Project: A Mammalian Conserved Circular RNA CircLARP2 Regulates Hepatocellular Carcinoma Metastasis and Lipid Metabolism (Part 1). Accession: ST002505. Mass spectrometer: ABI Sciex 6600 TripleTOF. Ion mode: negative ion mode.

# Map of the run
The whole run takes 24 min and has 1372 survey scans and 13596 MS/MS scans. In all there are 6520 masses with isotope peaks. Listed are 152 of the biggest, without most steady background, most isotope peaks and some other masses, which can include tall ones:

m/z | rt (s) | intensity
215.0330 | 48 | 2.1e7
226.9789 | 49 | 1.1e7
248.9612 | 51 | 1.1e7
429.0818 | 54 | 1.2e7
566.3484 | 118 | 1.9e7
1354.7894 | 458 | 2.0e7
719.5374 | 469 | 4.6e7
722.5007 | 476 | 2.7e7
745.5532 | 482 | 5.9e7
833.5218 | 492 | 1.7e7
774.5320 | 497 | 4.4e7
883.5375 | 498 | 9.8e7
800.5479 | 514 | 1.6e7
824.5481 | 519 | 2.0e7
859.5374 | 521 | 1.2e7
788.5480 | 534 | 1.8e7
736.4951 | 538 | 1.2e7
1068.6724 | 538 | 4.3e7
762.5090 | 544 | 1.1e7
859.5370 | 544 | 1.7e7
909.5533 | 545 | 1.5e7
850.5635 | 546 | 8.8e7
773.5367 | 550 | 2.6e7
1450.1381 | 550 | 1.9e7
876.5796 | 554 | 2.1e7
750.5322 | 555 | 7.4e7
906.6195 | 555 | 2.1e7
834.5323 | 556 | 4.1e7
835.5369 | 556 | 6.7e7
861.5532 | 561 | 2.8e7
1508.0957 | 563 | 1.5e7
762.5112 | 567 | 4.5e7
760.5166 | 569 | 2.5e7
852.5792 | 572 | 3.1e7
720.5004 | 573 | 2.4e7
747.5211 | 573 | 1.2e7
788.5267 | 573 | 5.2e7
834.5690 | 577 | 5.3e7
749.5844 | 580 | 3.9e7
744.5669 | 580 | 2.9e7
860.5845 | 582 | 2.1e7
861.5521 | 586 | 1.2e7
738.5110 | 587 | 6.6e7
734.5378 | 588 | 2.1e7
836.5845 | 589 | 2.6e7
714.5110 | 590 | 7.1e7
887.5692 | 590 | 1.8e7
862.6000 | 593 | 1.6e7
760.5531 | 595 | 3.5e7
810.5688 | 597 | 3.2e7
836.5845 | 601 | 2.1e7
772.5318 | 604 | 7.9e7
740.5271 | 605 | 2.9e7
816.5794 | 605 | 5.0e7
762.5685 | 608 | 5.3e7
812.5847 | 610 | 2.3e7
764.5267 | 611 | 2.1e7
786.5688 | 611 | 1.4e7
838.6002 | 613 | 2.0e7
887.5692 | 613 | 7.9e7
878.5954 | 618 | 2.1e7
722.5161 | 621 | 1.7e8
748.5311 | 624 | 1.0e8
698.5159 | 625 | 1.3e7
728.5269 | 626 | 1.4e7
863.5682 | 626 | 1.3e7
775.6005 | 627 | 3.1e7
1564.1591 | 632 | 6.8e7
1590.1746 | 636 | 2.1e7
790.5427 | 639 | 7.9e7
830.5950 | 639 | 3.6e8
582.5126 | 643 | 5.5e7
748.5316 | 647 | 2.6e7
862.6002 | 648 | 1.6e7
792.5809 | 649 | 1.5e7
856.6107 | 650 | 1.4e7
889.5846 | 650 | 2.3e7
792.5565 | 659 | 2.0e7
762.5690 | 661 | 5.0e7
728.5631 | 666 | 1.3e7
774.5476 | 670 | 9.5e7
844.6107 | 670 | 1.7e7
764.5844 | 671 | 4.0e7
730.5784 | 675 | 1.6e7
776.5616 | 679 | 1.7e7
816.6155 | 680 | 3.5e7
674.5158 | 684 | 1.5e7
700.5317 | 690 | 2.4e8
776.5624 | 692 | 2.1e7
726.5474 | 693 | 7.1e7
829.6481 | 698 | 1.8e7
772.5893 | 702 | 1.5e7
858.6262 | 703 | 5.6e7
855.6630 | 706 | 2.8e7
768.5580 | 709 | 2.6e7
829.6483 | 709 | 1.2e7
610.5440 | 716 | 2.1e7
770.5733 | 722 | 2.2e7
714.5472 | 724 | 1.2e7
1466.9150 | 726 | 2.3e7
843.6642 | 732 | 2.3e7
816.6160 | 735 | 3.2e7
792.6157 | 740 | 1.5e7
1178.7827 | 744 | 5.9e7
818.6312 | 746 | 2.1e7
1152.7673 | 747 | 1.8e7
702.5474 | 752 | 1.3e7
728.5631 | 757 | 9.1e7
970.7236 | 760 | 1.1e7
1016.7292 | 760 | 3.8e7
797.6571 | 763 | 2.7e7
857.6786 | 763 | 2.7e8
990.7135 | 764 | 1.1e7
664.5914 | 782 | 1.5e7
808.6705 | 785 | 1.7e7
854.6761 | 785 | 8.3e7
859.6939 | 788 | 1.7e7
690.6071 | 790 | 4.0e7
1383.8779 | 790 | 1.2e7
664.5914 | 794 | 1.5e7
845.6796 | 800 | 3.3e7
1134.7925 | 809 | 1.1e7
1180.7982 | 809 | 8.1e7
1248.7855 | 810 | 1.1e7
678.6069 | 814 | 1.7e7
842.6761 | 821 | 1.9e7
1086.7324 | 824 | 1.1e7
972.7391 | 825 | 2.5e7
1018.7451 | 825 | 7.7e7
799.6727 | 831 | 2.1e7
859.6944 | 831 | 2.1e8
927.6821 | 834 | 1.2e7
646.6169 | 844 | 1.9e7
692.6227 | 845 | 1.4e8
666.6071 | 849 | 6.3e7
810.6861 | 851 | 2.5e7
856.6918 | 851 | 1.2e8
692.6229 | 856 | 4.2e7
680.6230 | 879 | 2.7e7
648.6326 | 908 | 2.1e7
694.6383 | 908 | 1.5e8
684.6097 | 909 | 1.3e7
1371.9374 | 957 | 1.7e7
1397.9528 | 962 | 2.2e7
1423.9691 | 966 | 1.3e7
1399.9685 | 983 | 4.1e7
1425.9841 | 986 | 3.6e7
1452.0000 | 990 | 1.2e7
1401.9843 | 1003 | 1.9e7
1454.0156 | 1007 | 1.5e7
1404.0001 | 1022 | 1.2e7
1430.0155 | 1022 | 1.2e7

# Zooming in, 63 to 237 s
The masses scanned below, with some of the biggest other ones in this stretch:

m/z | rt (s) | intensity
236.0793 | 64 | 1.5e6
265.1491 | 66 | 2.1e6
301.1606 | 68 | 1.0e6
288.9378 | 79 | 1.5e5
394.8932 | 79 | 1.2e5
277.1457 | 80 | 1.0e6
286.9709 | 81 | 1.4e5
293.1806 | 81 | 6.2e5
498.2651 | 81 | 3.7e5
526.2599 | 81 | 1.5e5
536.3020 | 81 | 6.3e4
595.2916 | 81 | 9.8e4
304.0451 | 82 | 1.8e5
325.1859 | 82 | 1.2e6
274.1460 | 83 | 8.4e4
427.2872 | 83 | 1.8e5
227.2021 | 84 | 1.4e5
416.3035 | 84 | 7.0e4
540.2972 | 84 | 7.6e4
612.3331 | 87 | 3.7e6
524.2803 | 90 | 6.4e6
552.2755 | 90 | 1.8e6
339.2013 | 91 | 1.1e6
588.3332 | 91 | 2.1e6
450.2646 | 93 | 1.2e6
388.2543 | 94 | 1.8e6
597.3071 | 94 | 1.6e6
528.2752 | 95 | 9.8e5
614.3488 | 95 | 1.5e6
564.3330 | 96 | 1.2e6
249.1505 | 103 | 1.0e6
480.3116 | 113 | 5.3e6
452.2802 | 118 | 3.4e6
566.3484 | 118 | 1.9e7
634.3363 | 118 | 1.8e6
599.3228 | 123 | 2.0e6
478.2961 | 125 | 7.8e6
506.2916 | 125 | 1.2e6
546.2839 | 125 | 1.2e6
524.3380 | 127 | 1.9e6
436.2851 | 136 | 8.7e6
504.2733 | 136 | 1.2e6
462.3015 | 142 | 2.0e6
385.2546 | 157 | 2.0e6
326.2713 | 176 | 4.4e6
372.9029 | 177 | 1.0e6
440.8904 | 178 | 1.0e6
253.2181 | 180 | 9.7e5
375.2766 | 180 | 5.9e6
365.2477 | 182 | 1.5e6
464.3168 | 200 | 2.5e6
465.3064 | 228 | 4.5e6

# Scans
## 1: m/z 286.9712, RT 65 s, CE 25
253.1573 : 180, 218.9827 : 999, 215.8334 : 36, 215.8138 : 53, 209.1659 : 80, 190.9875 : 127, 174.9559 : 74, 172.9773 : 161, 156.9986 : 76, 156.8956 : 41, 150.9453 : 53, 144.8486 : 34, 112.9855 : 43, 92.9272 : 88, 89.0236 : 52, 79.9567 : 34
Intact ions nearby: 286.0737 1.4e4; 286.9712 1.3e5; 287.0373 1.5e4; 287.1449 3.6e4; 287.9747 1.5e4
Reads as inorganic or metal-containing ion.

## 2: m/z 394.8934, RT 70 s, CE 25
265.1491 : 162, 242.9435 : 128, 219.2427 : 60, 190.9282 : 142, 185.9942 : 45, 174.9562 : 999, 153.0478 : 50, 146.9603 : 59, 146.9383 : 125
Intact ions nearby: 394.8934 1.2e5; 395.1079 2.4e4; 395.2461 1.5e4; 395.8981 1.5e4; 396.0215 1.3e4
Reads as inorganic or metal-containing ion.

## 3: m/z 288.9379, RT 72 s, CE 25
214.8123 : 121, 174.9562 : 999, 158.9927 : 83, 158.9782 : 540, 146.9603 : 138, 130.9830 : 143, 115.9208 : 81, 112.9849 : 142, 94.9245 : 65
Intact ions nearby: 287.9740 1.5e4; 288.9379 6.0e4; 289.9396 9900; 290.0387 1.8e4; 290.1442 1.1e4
Reads as inorganic or metal-containing ion.

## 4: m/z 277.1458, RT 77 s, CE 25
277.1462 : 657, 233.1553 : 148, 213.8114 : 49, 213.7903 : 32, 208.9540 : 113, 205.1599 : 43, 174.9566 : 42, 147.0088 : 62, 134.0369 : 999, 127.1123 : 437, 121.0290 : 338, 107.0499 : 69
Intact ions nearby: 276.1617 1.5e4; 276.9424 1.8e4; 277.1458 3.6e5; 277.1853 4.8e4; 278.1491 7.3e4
Composition C16H21O4-; not identified further. This scan alone may not settle the call.
Peaks:
  m/z 107.0499 C7H7O- loss of C9H14O3
  m/z 121.0290 C7H5O2- loss of C9H16O2
  m/z 127.1123 C8H15O- loss of C8H6O3
  m/z 134.0369 C8H6O2-•
  m/z 205.1599 C14H21O- loss of C2O3
  m/z 233.1553 C15H21O2- loss of CO2
  m/z 277.1462 C16H21O4- precursor

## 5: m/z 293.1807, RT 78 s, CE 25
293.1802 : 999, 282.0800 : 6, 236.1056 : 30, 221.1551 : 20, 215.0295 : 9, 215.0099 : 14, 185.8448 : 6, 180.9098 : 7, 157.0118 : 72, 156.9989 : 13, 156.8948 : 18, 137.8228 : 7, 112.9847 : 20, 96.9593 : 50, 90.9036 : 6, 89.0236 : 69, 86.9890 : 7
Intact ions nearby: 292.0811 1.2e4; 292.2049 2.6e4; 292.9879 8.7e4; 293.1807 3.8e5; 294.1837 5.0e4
Ion C14H29O4S-, likely [M-H]- of C14H30O4S; structure open.

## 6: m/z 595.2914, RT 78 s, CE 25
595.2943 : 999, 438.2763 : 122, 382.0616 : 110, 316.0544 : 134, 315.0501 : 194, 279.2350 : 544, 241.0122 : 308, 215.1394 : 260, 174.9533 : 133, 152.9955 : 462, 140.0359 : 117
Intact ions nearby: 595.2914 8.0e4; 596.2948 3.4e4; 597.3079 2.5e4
LPI 18:2, C27H49O12P, [M-H]-; lysophosphatidylinositol by its class-specific fragments. The chain is known only by its carbons and double bonds.
Peaks:
  m/z 152.9955 C3H6O5P-
  m/z 241.0122 C6H10O8P-
  m/z 315.0501 C9H16O10P-
  m/z 595.2943 C27H48O12P- precursor

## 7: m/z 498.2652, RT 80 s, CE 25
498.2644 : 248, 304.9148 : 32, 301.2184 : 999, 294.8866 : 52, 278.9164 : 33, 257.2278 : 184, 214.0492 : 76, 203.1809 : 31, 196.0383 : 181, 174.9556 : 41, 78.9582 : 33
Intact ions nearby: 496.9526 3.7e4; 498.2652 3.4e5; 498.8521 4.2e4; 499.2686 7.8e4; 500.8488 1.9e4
lysophosphatidylethanolamine; LPE 20:5; C25H42NO7P; [M-H]-.
Peaks:
  m/z 196.0383 C5H11NO5P-
  m/z 214.0492 C5H13NO6P-
  m/z 257.2278 C19H29-
  m/z 301.2184 C20H29O2- loss of C5H12NO5P
  m/z 498.2644 C25H41NO7P- precursor

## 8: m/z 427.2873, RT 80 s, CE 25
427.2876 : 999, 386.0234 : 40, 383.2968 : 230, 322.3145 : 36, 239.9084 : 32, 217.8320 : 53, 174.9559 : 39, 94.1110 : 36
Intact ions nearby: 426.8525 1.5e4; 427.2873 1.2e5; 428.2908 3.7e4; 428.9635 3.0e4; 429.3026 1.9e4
Best ion formula, uncertain: C27H39O4-.

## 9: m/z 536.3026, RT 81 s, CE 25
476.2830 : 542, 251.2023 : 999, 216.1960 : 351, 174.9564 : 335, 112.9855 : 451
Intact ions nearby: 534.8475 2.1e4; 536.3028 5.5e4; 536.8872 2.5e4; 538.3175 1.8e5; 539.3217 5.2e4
Best ion formula, uncertain: C25H47NO9P-. This scan alone may not settle the call.

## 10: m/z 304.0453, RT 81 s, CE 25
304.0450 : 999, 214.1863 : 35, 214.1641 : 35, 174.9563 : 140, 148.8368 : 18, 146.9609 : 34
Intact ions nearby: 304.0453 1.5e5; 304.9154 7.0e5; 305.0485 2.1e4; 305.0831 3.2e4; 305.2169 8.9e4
Reads as inorganic or metal-containing ion.

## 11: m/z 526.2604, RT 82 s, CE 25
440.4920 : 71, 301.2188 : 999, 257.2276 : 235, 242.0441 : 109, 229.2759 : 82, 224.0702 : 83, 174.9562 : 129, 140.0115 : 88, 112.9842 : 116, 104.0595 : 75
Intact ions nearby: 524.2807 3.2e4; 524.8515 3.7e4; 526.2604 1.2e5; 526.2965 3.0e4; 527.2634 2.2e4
Ion C26H41NO8P-, likely [M-H]- of C26H42NO8P; structure open. Likely class: Glycerophospholipids.
Ranked candidates for C26H42NO8P [M-H]-:
  7% CCC=CCC=CCC=CCC=CCC=CCCCC(=O)OCC(COP(=O)(O)OCCN)OC=O (in silico)
  3% CCC=CCC=CCC=CCC=CCC=CCCCC(=O)OC(COC=O)COP(=O)(O)OCCN (in silico)
  90% other
Peaks:
  m/z 140.0115 C2H7NO4P-
  m/z 224.0702 C7H15NO5P-
  m/z 242.0441 C6H13NO7P-
  m/z 257.2276 C19H29-
  m/z 301.2188 C20H29O2-

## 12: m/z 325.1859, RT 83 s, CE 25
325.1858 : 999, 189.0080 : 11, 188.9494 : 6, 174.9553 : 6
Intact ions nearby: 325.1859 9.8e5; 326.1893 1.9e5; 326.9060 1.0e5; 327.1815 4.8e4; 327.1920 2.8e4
Best ion formula, uncertain: C18H29O3S-.

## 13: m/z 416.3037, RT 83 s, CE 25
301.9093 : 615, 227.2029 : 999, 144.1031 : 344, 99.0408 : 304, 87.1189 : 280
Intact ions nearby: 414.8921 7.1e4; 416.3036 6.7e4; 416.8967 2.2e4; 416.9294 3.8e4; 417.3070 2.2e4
A weak lead: CAR 14:0, C21H41NO4, [M+HCOO]-.
Peaks:
  m/z 87.1189 C6H15-
  m/z 144.1031 C7H14NO2-
  m/z 227.2029 C14H27O2- loss of C8H15NO4

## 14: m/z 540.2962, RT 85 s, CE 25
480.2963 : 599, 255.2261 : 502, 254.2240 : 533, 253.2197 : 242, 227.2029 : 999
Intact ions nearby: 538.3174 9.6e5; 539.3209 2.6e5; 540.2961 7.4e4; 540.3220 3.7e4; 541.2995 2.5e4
Best ion formula, uncertain: C24H47NO10P-.
Peaks:
  m/z 227.2029 C14H27O2-

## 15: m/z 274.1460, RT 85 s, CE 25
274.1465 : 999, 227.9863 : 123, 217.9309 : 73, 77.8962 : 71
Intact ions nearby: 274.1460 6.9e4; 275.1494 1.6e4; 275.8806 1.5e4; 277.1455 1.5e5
Best ion formula, uncertain: C16H20NO3-.

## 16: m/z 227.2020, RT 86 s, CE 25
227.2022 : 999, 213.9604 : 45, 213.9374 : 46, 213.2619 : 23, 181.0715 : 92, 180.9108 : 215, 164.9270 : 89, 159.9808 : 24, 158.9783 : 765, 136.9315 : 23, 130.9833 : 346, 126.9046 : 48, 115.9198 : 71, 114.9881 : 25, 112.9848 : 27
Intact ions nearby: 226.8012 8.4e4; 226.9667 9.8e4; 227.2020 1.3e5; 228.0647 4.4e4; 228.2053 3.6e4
Reads as inorganic or metal-containing ion. The spectrum may be mixed.

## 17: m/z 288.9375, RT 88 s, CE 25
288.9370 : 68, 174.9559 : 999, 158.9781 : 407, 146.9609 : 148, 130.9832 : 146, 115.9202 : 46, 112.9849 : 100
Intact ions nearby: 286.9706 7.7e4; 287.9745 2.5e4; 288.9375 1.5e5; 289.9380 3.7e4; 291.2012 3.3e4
Reads as inorganic or metal-containing ion.

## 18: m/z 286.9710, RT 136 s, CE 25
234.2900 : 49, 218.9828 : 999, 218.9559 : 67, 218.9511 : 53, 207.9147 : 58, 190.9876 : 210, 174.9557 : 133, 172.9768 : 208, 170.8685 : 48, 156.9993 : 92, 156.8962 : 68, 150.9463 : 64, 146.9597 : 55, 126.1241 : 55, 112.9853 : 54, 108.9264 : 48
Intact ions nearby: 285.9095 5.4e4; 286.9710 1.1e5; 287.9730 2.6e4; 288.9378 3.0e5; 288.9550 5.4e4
Reads as inorganic or metal-containing ion.

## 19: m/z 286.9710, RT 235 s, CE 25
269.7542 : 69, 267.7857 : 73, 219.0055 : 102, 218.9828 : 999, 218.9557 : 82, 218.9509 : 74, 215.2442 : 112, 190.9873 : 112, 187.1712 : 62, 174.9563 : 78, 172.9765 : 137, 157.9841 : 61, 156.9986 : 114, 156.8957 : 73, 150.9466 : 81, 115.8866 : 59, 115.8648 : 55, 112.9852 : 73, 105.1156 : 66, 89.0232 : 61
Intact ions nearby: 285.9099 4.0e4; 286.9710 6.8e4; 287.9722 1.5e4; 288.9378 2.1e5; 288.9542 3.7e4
Reads as inorganic or metal-containing ion.

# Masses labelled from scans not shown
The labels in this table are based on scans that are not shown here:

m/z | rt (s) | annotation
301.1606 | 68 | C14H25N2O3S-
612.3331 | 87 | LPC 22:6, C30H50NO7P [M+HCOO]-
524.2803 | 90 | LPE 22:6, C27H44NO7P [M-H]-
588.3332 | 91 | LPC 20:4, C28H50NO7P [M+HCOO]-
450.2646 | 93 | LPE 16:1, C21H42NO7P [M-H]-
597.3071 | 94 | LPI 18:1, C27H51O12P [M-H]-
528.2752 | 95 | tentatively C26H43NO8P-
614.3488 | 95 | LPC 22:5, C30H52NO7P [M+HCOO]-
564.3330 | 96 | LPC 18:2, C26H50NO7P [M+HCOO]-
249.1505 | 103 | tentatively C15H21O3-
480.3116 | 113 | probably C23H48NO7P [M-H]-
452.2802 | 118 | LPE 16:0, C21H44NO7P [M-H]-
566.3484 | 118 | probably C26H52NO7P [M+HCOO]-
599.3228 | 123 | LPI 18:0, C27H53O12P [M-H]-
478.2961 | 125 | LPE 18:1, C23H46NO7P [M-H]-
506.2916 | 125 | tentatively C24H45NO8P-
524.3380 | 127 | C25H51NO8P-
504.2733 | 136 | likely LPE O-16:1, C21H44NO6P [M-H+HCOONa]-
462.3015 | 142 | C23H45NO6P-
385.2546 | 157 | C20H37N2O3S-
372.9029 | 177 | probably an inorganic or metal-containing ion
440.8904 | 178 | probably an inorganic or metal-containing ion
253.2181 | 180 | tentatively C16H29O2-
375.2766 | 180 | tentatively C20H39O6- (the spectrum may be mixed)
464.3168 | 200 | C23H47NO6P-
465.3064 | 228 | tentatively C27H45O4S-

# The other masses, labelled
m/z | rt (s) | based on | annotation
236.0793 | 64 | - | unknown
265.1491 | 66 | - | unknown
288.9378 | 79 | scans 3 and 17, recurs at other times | probably an inorganic or metal-containing ion (perhaps background, or a peak's tail)
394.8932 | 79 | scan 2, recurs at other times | probably an inorganic or metal-containing ion (perhaps background, or a peak's tail)
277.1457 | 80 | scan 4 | probably C16H21O4-
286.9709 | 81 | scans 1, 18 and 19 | probably an inorganic or metal-containing ion
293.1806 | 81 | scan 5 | probably C14H30O4S [M-H]-
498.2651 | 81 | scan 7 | LPE 20:5, C25H42NO7P [M-H]-
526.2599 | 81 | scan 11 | probably C26H42NO8P [M-H]-
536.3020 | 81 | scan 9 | tentatively C25H47NO9P-
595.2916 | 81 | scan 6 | LPI 18:2, C27H49O12P [M-H]-
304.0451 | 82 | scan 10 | probably an inorganic or metal-containing ion
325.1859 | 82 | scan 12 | tentatively C18H29O3S-
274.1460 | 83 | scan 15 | tentatively C16H20NO3-
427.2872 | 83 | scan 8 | tentatively C27H39O4-
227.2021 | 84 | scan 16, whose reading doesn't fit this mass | unknown
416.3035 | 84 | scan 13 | tentatively CAR 14:0, C21H41NO4 [M+HCOO]-
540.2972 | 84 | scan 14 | tentatively C24H47NO10P-
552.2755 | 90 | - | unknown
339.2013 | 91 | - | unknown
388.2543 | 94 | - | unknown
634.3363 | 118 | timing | probably [M+HCOO+HCOONa]- of the molecule that gives 566.3484 (C26H52NO7P)
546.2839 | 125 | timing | probably [M-H+HCOONa]- of the molecule that gives 478.2961 (LPE 18:1)
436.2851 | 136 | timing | probably [M-H]- of the molecule that gives 504.2733 (likely LPE O-16:1)
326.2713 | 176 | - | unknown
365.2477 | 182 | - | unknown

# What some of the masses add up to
- At 118 s, 2 masses probably come from one molecule, C26H52NO7P: 566.3484 [M+HCOO]- and 634.3363 [M+HCOO+HCOONa]-.
- At 125 s, 2 masses probably come from one molecule, LPE 18:1 (C23H46NO7P): 478.2961 [M-H]- and 546.2839 [M-H+HCOONa]-.
- At 136 s, 2 masses probably come from one molecule, likely LPE O-16:1 (C21H44NO6P): 504.2733 [M-H+HCOONa]- and 436.2851 [M-H]-.